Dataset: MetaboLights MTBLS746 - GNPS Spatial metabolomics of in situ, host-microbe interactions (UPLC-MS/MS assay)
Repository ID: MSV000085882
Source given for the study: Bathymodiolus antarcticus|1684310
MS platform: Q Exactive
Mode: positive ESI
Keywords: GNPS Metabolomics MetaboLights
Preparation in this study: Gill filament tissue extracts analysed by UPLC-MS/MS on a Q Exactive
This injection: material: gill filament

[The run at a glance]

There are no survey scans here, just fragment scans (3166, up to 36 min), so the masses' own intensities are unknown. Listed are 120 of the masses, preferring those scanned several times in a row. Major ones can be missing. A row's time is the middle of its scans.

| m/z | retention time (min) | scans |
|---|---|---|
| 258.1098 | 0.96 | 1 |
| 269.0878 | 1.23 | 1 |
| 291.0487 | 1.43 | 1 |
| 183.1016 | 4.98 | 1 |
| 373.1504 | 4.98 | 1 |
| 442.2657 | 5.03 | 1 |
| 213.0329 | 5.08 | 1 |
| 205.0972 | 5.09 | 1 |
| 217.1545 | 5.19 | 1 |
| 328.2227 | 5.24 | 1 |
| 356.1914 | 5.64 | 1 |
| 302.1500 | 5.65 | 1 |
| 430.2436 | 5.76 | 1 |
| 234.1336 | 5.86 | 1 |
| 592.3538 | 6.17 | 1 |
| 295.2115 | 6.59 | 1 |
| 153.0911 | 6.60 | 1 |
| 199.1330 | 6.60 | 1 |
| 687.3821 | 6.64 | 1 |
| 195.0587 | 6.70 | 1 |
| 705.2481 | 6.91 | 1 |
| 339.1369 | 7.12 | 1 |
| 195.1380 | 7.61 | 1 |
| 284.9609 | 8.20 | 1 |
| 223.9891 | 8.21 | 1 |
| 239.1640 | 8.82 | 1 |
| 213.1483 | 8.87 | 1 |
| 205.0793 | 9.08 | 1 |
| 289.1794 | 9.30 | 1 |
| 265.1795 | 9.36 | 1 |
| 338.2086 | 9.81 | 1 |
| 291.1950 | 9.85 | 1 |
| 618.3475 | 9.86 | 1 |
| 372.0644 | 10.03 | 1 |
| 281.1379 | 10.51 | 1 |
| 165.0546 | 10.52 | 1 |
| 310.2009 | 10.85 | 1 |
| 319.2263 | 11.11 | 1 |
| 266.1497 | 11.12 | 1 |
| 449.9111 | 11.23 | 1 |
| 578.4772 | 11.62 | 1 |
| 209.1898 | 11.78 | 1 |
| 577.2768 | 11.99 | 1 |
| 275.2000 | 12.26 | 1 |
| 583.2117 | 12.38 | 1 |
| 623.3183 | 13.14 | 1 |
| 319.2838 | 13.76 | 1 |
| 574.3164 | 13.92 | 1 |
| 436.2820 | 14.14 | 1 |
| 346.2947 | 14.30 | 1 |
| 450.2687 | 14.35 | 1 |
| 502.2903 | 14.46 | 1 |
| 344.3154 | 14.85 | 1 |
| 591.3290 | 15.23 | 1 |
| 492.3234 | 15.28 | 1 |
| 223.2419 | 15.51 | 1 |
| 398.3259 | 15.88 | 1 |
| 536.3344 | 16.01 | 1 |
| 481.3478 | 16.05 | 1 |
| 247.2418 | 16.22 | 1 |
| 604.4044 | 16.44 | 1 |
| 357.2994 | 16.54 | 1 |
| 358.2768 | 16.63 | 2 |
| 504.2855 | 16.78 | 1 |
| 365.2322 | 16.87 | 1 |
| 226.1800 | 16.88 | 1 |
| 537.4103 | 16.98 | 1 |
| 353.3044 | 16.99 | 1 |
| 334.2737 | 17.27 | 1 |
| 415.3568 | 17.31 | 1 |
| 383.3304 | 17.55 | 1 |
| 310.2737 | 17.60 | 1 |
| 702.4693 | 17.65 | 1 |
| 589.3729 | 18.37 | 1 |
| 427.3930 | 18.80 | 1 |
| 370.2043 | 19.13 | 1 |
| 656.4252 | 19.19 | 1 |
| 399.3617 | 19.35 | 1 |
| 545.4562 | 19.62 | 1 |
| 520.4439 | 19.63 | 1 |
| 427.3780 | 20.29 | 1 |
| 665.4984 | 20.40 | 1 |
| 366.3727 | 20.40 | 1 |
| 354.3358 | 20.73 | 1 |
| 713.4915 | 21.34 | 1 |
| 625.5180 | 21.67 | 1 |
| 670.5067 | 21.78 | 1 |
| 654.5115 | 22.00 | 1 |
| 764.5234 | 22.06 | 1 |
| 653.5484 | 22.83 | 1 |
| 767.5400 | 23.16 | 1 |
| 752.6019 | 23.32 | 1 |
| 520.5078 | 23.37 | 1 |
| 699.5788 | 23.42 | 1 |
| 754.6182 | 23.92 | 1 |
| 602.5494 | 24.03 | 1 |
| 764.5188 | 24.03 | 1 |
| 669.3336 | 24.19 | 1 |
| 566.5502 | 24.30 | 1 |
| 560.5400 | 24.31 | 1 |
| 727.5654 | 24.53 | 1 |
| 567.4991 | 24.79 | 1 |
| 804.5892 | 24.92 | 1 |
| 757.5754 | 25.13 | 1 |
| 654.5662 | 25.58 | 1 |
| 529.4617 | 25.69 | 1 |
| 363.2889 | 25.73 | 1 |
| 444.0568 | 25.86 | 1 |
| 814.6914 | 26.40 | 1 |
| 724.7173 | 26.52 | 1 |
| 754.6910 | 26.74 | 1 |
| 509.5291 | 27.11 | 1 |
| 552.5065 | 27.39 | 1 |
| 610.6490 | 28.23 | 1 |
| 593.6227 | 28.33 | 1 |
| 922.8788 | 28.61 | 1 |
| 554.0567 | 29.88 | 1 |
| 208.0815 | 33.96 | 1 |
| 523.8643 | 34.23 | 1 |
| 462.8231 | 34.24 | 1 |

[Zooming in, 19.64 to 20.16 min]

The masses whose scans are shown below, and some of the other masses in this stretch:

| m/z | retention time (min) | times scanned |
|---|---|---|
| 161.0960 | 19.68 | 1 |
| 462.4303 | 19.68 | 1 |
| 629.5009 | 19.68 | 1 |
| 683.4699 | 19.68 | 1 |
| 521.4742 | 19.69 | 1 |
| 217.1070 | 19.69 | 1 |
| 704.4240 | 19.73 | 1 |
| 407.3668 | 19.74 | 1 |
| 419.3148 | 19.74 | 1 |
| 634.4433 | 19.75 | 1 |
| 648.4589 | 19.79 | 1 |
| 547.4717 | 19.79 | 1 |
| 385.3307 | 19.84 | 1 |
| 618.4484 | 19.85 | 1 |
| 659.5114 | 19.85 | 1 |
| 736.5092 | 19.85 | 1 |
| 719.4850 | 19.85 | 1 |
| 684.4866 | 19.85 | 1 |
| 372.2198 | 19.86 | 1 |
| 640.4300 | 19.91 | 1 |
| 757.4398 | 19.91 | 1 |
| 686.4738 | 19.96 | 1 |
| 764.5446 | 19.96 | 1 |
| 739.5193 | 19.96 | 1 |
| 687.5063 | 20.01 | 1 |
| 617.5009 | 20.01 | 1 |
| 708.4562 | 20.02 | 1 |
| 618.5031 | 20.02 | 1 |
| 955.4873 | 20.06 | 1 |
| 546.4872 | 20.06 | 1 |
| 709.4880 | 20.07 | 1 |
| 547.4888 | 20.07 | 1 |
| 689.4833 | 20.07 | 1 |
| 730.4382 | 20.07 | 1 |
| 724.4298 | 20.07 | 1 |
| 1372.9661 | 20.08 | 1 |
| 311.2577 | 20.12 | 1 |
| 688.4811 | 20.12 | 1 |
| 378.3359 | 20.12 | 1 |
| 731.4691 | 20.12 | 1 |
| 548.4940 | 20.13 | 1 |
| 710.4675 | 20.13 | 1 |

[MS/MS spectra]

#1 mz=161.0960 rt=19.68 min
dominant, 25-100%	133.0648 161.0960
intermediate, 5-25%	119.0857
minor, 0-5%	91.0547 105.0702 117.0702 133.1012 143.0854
Ion formula C11H13O+; adduct and structure open.
Peaks:
  91.0547 C7H7+ (C4H6O lost)
  105.0702 C8H9+ (C3H4O lost)
  119.0857 C9H11+ (C2H2O lost)
  133.0648 C9H9O+ (C2H4 lost)
  133.1012 C10H13+ (CO lost)
  161.0960 C11H13O+ (precursor)

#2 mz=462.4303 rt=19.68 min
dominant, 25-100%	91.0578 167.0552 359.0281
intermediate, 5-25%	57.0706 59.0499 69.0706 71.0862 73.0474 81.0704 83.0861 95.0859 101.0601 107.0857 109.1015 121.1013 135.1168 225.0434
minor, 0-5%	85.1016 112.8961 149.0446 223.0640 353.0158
Reads as siloxane background ion.

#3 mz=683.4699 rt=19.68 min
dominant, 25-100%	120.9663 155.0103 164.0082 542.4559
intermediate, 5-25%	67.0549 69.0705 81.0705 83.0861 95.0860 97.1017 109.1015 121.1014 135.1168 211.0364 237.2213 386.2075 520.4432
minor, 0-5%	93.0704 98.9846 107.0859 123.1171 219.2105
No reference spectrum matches. No confident formula. By mass alone: 135.1168 C10H15+, 121.1014 C9H13+, 109.1015 C8H13+, 97.1017 C7H13+, 95.0860 C7H11+, 83.0861 C6H11+, 81.0705 C6H9+, 69.0705 C5H9+.

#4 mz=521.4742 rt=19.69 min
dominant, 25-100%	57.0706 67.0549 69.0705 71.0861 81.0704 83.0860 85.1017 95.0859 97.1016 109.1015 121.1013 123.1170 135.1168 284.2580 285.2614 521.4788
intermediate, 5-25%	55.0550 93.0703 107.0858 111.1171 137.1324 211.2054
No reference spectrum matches. No confident formula. By mass alone: 137.1324 C10H17+, 135.1168 C10H15+, 123.1170 C9H15+, 121.1013 C9H13+, 111.1171 C8H15+, 109.1015 C8H13+, 107.0858 C8H11+, 97.1016 C7H13+, 95.0859 C7H11+, 93.0703 C7H9+, 85.1017 C6H13+, 83.0860 C6H11+, 81.0704 C6H9+, 71.0861 C5H11+, 69.0705 C5H9+, 67.0549 C5H7+.

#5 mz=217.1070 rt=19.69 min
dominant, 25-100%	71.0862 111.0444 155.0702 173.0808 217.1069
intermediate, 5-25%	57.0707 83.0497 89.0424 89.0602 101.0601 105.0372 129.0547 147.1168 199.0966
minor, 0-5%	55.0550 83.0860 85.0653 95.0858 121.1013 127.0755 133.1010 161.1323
Ion formula C10H17O5+; adduct and structure open.
Peaks:
  55.0550 C4H7+ (C6H10O5 lost)
  57.0707 C4H9+ (C6H8O5 lost)
  71.0862 C5H11+ (C5H6O5 lost)
  83.0497 C5H7O+ (C5H10O4 lost)
  83.0860 C6H11+ (C4H6O5 lost)
  89.0602 C4H9O2+ (C6H8O3 lost)
  95.0858 C7H11+ (C3H6O5 lost)
  101.0601 C5H9O2+ (C5H8O3 lost)
  111.0444 C6H7O2+ (C4H10O3 lost)
  129.0547 C6H9O3+ (C4H8O2 lost)
  155.0702 C8H11O3+ (C2H6O2 lost)
  173.0808 C8H13O4+ (C2H4O lost)
  199.0966 C10H15O4+ (H2O lost)
  217.1069 C10H17O5+ (precursor)

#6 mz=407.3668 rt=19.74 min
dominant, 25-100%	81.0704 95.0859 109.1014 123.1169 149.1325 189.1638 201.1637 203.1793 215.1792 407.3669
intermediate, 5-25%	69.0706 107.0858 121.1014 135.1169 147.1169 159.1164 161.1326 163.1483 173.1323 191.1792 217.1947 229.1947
Ion formula C30H47+; adduct and structure open.
Peaks:
  69.0706 C5H9+
  81.0704 C6H9+
  95.0859 C7H11+
  107.0858 C8H11+
  109.1014 C8H13+
  121.1014 C9H13+
  123.1169 C9H15+
  135.1169 C10H15+
  147.1169 C11H15+
  149.1325 C11H17+
  159.1164 C12H15+
  161.1326 C12H17+
  163.1483 C12H19+
  173.1323 C13H17+
  189.1638 C14H21+
  191.1792 C14H23+
  201.1637 C15H21+
  203.1793 C15H23+
  215.1792 C16H23+ (C14H24 lost)
  217.1947 C16H25+ (C14H22 lost)
  229.1947 C17H25+ (C13H22 lost)
  407.3669 C30H47+ (precursor)

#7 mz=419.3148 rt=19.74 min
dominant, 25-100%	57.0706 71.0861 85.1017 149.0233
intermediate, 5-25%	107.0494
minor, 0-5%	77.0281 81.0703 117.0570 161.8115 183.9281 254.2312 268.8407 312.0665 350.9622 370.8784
Likely formula C26H42O4 ([M+H]+, ion C26H43O4+).
Peaks:
  57.0706 C4H9+
  71.0861 C5H11+
  85.1017 C6H13+
  107.0494 C7H7O+
  149.0233 C8H5O3+

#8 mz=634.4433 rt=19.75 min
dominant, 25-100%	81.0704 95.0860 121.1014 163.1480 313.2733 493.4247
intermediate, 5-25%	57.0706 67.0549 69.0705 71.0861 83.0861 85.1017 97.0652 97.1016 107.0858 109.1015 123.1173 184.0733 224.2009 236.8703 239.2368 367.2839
Ion formula C33H65NO8P+; adduct and structure open.
Peaks:
  57.0706 C4H9+
  67.0549 C5H7+
  69.0705 C5H9+
  71.0861 C5H11+
  81.0704 C6H9+
  83.0861 C6H11+
  85.1017 C6H13+
  95.0860 C7H11+
  97.0652 C6H9O+
  97.1016 C7H13+
  107.0858 C8H11+
  109.1015 C8H13+
  121.1014 C9H13+
  123.1173 C9H15+
  163.1480 C12H19+
  184.0733 C5H15NO4P+
  224.2009 C14H26NO+
  239.2368 C16H31O+
  493.4247 C31H57O4+ (C2H8NO4P lost)

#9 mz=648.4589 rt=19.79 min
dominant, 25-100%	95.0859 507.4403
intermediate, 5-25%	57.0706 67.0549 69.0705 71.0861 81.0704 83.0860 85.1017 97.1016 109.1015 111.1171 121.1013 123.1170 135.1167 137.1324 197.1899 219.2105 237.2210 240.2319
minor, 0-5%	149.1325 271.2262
phosphatidylethanolamine; PE 29:1; C34H66NO8P; [M+H]+.
Peaks:
  57.0706 C4H9+
  67.0549 C5H7+
  69.0705 C5H9+
  71.0861 C5H11+
  81.0704 C6H9+
  83.0860 C6H11+
  85.1017 C6H13+
  95.0859 C7H11+
  97.1016 C7H13+
  109.1015 C8H13+
  111.1171 C8H15+
  121.1013 C9H13+
  123.1170 C9H15+
  135.1167 C10H15+
  137.1324 C10H17+
  149.1325 C11H17+
  197.1899 C13H25O+
  219.2105 C16H27+
  237.2210 C16H29O+
  240.2319 C15H30NO+
  507.4403 C32H59O4+ (C2H8NO4P lost)

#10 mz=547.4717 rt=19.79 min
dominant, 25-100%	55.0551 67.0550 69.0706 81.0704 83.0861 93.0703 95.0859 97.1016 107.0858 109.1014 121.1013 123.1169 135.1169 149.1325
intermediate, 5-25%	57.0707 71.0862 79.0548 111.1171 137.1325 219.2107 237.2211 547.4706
Likely formula C35H64O5 ([M+H-H2O]+, ion C35H63O4+).
Peaks:
  55.0551 C4H7+
  57.0707 C4H9+
  67.0550 C5H7+
  69.0706 C5H9+
  71.0862 C5H11+
  79.0548 C6H7+
  81.0704 C6H9+
  83.0861 C6H11+
  93.0703 C7H9+
  95.0859 C7H11+
  97.1016 C7H13+
  107.0858 C8H11+
  109.1014 C8H13+
  111.1171 C8H15+
  121.1013 C9H13+
  123.1169 C9H15+
  135.1169 C10H15+
  137.1325 C10H17+
  149.1325 C11H17+
  219.2107 C16H27+
  237.2211 C16H29O+
  547.4706 C35H63O4+ (precursor)

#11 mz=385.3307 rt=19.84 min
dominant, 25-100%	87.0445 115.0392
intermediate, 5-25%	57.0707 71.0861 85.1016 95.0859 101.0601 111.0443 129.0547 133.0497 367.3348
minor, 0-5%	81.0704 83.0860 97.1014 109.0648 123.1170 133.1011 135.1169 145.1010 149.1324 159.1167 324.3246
Likely formula C23H44O4 ([M+H]+, ion C23H45O4+).
Peaks:
  57.0707 C4H9+
  71.0861 C5H11+
  81.0704 C6H9+
  85.1016 C6H13+
  87.0445 C4H7O2+
  95.0859 C7H11+
  97.1014 C7H13+
  101.0601 C5H9O2+
  111.0443 C6H7O2+
  115.0392 C5H7O3+
  129.0547 C6H9O3+
  133.0497 C5H9O4+

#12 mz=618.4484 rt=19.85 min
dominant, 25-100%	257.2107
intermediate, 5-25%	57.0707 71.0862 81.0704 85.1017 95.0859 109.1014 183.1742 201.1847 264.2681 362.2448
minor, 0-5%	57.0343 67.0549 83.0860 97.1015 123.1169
Ion formula C33H65NO7P+; adduct and structure open.
Peaks:
  57.0707 C4H9+
  71.0862 C5H11+
  81.0704 C6H9+
  83.0860 C6H11+
  85.1017 C6H13+
  95.0859 C7H11+
  109.1014 C8H13+
  183.1742 C12H23O+
  201.1847 C12H25O2+
  257.2107 C15H29O3+

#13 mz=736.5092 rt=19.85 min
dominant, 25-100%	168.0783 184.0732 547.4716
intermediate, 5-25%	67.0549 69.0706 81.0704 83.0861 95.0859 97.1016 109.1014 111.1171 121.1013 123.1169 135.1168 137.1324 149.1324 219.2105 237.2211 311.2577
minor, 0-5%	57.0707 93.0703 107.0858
Lipid: PG 32:2 (C38H71O10P, [M+NH4]+).
Peaks:
  67.0549 C5H7+
  69.0706 C5H9+
  81.0704 C6H9+
  83.0861 C6H11+
  95.0859 C7H11+
  97.1016 C7H13+
  109.1014 C8H13+
  111.1171 C8H15+
  121.1013 C9H13+
  123.1169 C9H15+
  135.1168 C10H15+
  137.1324 C10H17+
  149.1324 C11H17+
  168.0783 C5H15NO3P+
  219.2105 C16H27+
  237.2211 C16H29O+
  547.4716 C35H63O4+

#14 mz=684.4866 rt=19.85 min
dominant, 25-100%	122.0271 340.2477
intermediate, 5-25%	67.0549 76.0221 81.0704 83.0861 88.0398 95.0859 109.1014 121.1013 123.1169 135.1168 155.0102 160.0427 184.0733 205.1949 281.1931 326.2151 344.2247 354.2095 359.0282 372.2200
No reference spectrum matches. No confident formula. By mass alone: 135.1168 C10H15+, 123.1169 C9H15+, 121.1013 C9H13+, 109.1014 C8H13+, 95.0859 C7H11+, 88.0398 C3H6NO2+, 83.0861 C6H11+, 81.0704 C6H9+.

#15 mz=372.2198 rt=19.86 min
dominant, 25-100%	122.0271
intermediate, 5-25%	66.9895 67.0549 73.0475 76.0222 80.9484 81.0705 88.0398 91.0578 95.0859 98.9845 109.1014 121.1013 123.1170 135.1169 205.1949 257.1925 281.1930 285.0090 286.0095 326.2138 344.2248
Ion formula C19H34NO4S+; adduct and structure open.
Peaks:
  67.0549 C5H7+
  76.0222 C2H6NS+
  81.0705 C6H9+
  88.0398 C3H6NO2+
  91.0578 C4H11S+
  95.0859 C7H11+
  109.1014 C8H13+
  121.1013 C9H13+
  122.0271 C3H8NO2S+
  123.1170 C9H15+
  135.1169 C10H15+
  205.1949 C15H25+ (C4H9NO4S lost)

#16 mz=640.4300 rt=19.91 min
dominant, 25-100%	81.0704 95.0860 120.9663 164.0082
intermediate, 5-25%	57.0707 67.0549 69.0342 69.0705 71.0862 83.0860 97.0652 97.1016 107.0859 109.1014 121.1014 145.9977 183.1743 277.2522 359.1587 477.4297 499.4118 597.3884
Likely formula C33H64NO7P ([M+Na]+, ion C33H64NNaO7P+).
Peaks:
  57.0707 C4H9+
  67.0549 C5H7+
  69.0342 C4H5O+
  69.0705 C5H9+
  71.0862 C5H11+
  81.0704 C6H9+
  83.0860 C6H11+
  95.0860 C7H11+
  97.0652 C6H9O+
  97.1016 C7H13+
  107.0859 C8H11+
  109.1014 C8H13+
  121.1014 C9H13+
  145.9977 C2H6NNaO3P+
  164.0082 C2H8NNaO4P+
  183.1743 C12H23O+
  277.2522 C19H33O+
  477.4297 C29H58NaO3+ (C4H6NO4P lost)
  499.4118 C31H56NaO3+ (C2H8NO4P lost)

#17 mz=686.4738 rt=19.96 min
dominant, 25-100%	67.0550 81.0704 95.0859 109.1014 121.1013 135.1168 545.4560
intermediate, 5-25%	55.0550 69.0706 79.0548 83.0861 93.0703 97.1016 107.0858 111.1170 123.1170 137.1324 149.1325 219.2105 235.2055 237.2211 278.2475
PE 32:3, C37H68NO8P, [M+H]+; phosphatidylethanolamine by its class-specific fragments.
Peaks:
  55.0550 C4H7+
  67.0550 C5H7+
  69.0706 C5H9+
  79.0548 C6H7+
  81.0704 C6H9+
  83.0861 C6H11+
  93.0703 C7H9+
  95.0859 C7H11+
  97.1016 C7H13+
  107.0858 C8H11+
  109.1014 C8H13+
  111.1170 C8H15+
  121.1013 C9H13+
  123.1170 C9H15+
  135.1168 C10H15+
  137.1324 C10H17+
  149.1325 C11H17+
  219.2105 C16H27+
  235.2055 C16H27O+
  237.2211 C16H29O+
  278.2475 C18H32NO+
  545.4560 C35H61O4+ (C2H8NO4P lost)

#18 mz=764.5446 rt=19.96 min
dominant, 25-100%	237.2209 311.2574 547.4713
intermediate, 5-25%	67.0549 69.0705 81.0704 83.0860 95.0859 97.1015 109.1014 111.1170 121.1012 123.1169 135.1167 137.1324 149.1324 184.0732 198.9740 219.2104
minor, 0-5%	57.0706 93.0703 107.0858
Tentative composition C40H79NO10P+.
Peaks:
  67.0549 C5H7+
  69.0705 C5H9+
  81.0704 C6H9+
  83.0860 C6H11+
  93.0703 C7H9+
  95.0859 C7H11+
  97.1015 C7H13+
  107.0858 C8H11+
  109.1014 C8H13+
  111.1170 C8H15+
  121.1012 C9H13+
  123.1169 C9H15+
  135.1167 C10H15+
  137.1324 C10H17+
  149.1324 C11H17+
  184.0732 C5H15NO4P+
  219.2104 C16H27+
  237.2209 C16H29O+

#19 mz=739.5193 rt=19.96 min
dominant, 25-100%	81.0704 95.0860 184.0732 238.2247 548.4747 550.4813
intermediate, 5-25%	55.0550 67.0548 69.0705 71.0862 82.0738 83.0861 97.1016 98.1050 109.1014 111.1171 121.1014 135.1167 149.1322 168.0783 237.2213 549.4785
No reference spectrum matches. No confident formula. By mass alone: 135.1167 C10H15+, 121.1014 C9H13+, 111.1171 C8H15+, 109.1014 C8H13+, 97.1016 C7H13+, 95.0860 C7H11+, 83.0861 C6H11+, 81.0704 C6H9+, 71.0862 C5H11+, 69.0705 C5H9+, 67.0548 C5H7+.

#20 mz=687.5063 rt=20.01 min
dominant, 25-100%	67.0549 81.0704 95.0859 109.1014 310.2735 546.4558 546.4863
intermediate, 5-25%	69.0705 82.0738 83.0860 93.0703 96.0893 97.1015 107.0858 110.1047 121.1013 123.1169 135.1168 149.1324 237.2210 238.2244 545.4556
Tentative composition C37H72N2O7P+.
Peaks:
  67.0549 C5H7+
  69.0705 C5H9+
  81.0704 C6H9+
  83.0860 C6H11+
  93.0703 C7H9+
  95.0859 C7H11+
  97.1015 C7H13+
  107.0858 C8H11+
  109.1014 C8H13+
  121.1013 C9H13+
  123.1169 C9H15+
  135.1168 C10H15+
  149.1324 C11H17+
  237.2210 C16H29O+

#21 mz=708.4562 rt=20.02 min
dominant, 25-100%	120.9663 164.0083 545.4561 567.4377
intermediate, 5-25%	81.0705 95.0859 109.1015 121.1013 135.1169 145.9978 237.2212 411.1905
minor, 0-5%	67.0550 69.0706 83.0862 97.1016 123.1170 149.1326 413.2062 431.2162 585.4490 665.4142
Comes out with scan 17, and the two masses fit one molecule, C37H68NO8P, as [M+H]+ there and [M+Na]+ here. The ion is then C37H68NNaO8P+.
Peaks:
  81.0705 C6H9+
  95.0859 C7H11+
  109.1015 C8H13+
  121.1013 C9H13+
  135.1169 C10H15+
  145.9978 C2H6NNaO3P+
  164.0083 C2H8NNaO4P+
  237.2212 C16H29O+
  411.1905 C19H33NaO6P+

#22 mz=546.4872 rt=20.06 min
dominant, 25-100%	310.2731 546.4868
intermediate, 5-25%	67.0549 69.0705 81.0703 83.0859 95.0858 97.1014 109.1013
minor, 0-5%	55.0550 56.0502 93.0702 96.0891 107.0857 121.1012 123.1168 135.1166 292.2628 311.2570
Tentative composition C35H64NO3+.

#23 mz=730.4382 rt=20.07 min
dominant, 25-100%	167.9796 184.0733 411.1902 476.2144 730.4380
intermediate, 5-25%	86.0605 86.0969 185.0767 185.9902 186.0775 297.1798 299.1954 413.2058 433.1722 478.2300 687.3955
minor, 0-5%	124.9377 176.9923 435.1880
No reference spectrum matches. No confident formula. By mass alone: 86.0969 C5H12N+, 86.0605 C4H8NO+.

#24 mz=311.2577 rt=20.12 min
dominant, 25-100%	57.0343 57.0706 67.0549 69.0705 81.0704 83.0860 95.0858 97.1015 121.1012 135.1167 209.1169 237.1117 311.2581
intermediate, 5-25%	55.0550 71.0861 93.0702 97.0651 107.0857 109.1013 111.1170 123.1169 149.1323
Ion formula C19H35O3+; adduct and structure open.
Peaks:
  55.0550 C4H7+
  57.0343 C3H5O+
  57.0706 C4H9+
  67.0549 C5H7+
  69.0705 C5H9+
  71.0861 C5H11+
  81.0704 C6H9+
  83.0860 C6H11+
  93.0702 C7H9+
  95.0858 C7H11+
  97.0651 C6H9O+
  97.1015 C7H13+
  107.0857 C8H11+
  109.1013 C8H13+
  111.1170 C8H15+
  121.1012 C9H13+ (C10H22O3 lost)
  123.1169 C9H15+ (C10H20O3 lost)
  135.1167 C10H15+ (C9H20O3 lost)
  149.1323 C11H17+ (C8H18O3 lost)
  311.2581 C19H35O3+ (precursor)

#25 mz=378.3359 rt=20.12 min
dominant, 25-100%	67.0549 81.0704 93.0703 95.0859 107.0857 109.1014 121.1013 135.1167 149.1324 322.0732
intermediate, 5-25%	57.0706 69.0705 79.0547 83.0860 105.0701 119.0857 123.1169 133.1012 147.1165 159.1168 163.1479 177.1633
Likely formula C24H40O2 ([M+NH4]+, ion C24H44NO2+). Class: Fatty Acyls.
Peaks:
  57.0706 C4H9+
  67.0549 C5H7+
  69.0705 C5H9+
  79.0547 C6H7+
  81.0704 C6H9+
  83.0860 C6H11+
  93.0703 C7H9+
  95.0859 C7H11+
  105.0701 C8H9+
  107.0857 C8H11+
  109.1014 C8H13+
  119.0857 C9H11+
  121.1013 C9H13+
  123.1169 C9H15+
  133.1012 C10H13+
  135.1167 C10H15+
  147.1165 C11H15+
  149.1324 C11H17+
  159.1168 C12H15+
  163.1479 C12H19+
  177.1633 C13H21+

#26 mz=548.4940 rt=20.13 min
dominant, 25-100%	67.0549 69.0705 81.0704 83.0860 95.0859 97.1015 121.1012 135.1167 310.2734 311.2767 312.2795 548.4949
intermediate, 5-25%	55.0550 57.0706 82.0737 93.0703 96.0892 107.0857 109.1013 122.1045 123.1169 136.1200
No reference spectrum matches. No confident formula. By mass alone: 135.1167 C10H15+, 123.1169 C9H15+, 121.1012 C9H13+, 109.1013 C8H13+, 107.0857 C8H11+, 97.1015 C7H13+, 95.0859 C7H11+, 93.0703 C7H9+, 83.0860 C6H11+, 81.0704 C6H9+, 69.0705 C5H9+, 67.0549 C5H7+.

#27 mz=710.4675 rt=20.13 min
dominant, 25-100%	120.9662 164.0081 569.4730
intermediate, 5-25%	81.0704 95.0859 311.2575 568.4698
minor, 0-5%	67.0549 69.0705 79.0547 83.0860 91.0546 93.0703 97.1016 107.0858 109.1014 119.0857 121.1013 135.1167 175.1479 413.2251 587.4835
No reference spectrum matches. No confident formula. By mass alone: 95.0859 C7H11+, 81.0704 C6H9+.

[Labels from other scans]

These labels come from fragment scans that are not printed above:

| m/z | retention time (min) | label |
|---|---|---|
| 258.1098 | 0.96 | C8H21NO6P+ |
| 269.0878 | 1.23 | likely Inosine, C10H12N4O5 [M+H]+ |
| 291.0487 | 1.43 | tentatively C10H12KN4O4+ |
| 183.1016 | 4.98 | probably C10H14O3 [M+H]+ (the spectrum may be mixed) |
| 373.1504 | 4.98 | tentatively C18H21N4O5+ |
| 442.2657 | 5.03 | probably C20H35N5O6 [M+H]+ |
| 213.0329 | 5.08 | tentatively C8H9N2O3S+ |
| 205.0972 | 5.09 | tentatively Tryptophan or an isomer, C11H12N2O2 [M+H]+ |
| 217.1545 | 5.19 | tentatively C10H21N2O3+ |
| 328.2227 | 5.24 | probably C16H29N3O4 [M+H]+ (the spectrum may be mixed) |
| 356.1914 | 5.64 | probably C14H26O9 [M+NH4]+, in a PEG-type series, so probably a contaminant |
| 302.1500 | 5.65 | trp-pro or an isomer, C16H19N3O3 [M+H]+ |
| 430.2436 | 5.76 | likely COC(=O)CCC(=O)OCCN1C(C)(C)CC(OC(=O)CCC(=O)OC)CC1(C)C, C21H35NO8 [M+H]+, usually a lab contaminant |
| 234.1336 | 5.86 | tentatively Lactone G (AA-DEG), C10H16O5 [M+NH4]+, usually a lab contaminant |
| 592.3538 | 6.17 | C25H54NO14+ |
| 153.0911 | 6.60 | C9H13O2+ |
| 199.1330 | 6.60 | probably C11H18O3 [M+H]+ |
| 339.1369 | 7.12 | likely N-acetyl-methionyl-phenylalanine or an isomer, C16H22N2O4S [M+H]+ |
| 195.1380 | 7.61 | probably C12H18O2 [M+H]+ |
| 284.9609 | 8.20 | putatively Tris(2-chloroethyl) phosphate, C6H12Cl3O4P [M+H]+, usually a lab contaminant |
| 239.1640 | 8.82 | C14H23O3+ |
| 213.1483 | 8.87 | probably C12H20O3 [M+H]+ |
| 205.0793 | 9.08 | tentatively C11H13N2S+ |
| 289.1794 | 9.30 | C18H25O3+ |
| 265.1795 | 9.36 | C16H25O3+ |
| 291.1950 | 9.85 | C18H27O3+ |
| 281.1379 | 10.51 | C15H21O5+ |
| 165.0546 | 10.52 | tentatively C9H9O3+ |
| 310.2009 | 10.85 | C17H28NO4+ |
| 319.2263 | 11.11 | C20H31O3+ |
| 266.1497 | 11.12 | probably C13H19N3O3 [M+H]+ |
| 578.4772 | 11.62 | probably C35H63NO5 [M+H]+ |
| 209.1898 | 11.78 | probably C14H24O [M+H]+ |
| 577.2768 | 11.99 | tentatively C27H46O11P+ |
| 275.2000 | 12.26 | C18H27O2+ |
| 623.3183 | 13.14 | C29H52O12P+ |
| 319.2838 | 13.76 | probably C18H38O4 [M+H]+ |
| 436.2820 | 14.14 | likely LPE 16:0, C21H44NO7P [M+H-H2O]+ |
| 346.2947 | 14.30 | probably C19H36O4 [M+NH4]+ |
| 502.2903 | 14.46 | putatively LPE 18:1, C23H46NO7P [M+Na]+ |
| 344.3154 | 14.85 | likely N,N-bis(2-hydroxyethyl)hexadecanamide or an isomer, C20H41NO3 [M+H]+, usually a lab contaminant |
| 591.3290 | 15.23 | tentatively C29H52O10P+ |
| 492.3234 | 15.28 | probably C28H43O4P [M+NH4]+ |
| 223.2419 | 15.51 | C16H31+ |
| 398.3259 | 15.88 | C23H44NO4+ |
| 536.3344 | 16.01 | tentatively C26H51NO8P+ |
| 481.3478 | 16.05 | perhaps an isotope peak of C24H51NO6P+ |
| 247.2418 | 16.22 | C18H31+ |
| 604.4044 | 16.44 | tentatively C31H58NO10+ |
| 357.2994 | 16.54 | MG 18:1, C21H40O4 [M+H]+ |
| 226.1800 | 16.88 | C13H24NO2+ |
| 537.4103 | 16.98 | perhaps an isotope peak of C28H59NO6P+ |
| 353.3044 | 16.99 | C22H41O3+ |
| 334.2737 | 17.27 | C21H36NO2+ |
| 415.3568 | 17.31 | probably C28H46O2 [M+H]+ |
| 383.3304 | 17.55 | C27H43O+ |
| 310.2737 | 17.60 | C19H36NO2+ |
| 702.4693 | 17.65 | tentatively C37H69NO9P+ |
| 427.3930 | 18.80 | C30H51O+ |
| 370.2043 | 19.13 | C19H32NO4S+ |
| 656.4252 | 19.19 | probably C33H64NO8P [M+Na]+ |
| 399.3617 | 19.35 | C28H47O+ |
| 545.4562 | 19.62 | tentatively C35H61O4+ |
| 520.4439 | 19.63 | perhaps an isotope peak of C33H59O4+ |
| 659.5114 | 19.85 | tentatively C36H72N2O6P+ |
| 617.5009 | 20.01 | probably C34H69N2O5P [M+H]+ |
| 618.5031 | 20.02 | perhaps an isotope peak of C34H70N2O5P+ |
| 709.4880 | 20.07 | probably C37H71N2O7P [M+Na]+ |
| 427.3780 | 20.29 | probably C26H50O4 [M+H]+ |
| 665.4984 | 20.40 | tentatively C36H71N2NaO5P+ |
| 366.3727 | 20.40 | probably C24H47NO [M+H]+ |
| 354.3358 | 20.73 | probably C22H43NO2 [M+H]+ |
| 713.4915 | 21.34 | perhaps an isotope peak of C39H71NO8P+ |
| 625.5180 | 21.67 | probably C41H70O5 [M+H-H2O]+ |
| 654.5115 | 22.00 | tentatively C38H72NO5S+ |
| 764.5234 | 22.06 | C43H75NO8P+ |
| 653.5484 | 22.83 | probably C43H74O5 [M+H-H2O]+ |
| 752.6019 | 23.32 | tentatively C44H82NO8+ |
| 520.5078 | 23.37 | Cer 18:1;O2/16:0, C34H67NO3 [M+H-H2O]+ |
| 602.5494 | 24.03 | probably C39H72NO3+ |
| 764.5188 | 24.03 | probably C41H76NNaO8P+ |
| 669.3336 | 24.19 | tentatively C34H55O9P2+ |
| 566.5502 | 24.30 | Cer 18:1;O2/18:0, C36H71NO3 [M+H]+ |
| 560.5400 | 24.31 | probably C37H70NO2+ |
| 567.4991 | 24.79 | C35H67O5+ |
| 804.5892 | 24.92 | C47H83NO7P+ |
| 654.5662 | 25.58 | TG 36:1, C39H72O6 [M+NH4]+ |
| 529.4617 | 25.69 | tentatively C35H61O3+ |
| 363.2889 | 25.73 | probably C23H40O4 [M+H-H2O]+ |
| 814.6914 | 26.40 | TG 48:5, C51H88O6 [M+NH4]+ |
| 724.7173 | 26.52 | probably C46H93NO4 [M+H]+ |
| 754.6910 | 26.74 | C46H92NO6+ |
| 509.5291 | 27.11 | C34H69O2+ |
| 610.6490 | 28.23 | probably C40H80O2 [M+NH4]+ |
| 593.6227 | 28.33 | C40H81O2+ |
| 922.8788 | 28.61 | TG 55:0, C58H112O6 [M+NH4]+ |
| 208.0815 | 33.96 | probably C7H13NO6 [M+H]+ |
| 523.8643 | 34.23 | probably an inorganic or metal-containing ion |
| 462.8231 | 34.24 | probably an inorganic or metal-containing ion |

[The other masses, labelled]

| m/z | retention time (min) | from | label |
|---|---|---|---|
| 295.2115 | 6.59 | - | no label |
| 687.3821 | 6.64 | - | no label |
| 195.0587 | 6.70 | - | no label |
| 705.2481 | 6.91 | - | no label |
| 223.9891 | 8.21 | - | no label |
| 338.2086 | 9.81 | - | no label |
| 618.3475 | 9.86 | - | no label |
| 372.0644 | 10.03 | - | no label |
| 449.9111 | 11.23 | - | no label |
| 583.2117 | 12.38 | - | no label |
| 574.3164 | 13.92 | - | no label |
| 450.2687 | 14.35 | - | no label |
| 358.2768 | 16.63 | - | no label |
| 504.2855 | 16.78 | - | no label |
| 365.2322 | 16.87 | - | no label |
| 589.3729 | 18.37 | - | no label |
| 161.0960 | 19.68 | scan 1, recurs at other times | C11H13O+ (perhaps background, or a peak's tail) |
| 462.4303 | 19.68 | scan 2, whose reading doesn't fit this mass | no label |
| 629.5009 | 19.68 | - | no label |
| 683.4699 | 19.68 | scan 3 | no label |
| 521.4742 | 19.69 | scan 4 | no label |
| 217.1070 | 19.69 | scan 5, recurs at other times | C10H17O5+ (perhaps background, or a peak's tail) |
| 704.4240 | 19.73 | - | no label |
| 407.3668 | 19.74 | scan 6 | C30H47+ |
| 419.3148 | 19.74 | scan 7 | probably C26H42O4 [M+H]+ |
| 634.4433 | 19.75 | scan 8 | C33H65NO8P+ |
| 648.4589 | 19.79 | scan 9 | PE 29:1, C34H66NO8P [M+H]+ |
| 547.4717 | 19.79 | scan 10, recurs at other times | probably C35H64O5 [M+H-H2O]+ (perhaps background, or a peak's tail) |
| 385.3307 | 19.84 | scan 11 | probably C23H44O4 [M+H]+ |
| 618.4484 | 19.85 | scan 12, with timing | probably [M+H]+ of the molecule that gives 640.4300 (C33H64NO7P) |
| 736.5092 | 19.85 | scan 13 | PG 32:2 or its isomer BMP, C38H71O10P [M+NH4]+ |
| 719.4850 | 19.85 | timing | probably [M+H]+ of the molecule that gives 736.5092 (PG 32:2 or its isomer BMP) |
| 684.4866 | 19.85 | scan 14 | no label |
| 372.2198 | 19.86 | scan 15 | C19H34NO4S+ |
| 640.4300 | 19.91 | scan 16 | probably C33H64NO7P [M+Na]+ |
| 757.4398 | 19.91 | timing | probably [M+K]+ of the molecule that gives 736.5092 (PG 32:2 or its isomer BMP) |
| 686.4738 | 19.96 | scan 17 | PE 32:3, C37H68NO8P [M+H]+ |
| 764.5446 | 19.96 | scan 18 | tentatively C40H79NO10P+ |
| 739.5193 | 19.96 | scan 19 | no label |
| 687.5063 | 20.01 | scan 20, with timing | probably [M+H]+ of the molecule that gives 709.4880 (C37H71N2O7P) |
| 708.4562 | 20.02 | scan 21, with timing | probably [M+Na]+ of the molecule that gives 686.4738 (PE 32:3) |
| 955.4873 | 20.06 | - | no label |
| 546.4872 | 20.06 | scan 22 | tentatively C35H64NO3+ |
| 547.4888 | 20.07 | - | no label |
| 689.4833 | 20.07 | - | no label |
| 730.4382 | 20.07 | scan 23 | no label |
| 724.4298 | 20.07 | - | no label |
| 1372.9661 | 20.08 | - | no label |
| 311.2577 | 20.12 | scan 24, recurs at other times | C19H35O3+ (perhaps background, or a peak's tail) |
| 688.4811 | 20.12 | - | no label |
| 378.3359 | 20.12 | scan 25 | probably C24H40O2 [M+NH4]+ |
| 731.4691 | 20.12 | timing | probably [M+2Na-H]+ of the molecule that gives 709.4880 (C37H71N2O7P) |
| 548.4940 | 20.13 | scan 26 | no label |
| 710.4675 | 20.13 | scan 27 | no label |
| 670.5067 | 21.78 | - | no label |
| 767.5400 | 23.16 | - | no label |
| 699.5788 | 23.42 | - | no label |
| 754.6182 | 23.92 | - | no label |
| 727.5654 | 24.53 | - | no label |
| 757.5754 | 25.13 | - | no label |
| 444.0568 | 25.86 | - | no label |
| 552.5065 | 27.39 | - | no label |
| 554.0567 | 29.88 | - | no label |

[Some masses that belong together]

- At 19.85 min, 3 masses probably come from one molecule, PG 32:2 or its isomer BMP (C38H71O10P): 736.5092 [M+NH4]+, 719.4850 [M+H]+ and 757.4398 [M+K]+.
- At 19.91 min, 2 masses probably come from one molecule, C33H64NO7P: 640.4300 [M+Na]+ and 618.4484 [M+H]+.
- At 19.96 min, 2 masses probably come from one molecule, PE 32:3 (C37H68NO8P): 686.4738 [M+H]+ and 708.4562 [M+Na]+.
- At 20.07 min, 3 masses probably come from one molecule, C37H71N2O7P: 709.4880 [M+Na]+, 687.5063 [M+H]+ and 731.4691 [M+2Na-H]+.